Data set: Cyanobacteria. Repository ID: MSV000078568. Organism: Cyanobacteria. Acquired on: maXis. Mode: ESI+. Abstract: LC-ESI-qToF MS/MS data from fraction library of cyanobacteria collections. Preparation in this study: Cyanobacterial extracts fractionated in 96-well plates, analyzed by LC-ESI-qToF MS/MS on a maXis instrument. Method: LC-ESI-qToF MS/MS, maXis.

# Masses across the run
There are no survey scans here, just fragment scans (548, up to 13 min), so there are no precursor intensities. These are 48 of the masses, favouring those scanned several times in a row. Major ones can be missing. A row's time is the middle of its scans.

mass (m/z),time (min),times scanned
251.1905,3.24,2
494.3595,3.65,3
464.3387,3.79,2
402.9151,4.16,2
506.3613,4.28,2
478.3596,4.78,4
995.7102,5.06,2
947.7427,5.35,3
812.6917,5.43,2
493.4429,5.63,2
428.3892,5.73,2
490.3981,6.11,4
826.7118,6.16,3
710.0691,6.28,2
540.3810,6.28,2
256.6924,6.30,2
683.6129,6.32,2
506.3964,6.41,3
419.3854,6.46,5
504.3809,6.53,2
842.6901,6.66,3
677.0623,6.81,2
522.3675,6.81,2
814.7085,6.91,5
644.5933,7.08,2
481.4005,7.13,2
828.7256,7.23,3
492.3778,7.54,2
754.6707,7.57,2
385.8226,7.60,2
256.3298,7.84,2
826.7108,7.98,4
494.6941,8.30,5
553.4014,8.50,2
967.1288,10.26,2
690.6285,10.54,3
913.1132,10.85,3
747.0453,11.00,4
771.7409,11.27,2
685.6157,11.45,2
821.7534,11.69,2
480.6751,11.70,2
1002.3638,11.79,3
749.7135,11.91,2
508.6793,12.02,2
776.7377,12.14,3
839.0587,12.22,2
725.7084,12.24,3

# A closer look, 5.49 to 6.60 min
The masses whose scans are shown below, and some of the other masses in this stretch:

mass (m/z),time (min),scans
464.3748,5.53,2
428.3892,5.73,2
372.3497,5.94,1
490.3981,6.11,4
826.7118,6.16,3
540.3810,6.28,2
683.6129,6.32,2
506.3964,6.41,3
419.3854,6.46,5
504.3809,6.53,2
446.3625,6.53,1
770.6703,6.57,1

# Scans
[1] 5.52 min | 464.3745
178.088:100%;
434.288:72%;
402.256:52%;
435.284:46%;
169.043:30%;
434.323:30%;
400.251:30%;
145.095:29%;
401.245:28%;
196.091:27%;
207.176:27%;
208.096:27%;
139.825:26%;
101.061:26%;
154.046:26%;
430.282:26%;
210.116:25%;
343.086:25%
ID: Best ion formula, uncertain: C28H50NO4+.

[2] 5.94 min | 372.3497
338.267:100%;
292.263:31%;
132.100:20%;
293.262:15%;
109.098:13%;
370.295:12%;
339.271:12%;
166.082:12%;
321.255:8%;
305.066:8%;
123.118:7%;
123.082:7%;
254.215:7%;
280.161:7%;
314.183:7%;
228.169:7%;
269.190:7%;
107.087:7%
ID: Best ion formula, uncertain: C22H46NO3+. This scan alone may not settle the call. Some main peaks are unassigned, so the spectrum may be mixed.

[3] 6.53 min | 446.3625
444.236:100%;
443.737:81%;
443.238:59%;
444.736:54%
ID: Best ion formula, uncertain: C28H48NO3+.

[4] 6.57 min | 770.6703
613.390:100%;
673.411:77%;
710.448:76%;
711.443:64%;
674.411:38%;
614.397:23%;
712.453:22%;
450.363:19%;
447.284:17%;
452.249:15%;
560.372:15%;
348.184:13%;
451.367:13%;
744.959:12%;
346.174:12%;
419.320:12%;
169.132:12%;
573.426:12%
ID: Best ion formula, uncertain: C42H92NO10+. This ion alone may not settle the call.

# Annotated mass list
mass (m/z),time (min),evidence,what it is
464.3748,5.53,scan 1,tentatively C28H50NO4+
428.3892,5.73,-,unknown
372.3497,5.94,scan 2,tentatively C22H46NO3+ (the spectrum may be mixed)
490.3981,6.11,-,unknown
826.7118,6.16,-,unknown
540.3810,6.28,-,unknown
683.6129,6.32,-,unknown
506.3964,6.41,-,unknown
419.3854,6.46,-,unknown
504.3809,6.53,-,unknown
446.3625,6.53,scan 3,tentatively C28H48NO3+
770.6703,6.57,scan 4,tentatively C42H92NO10+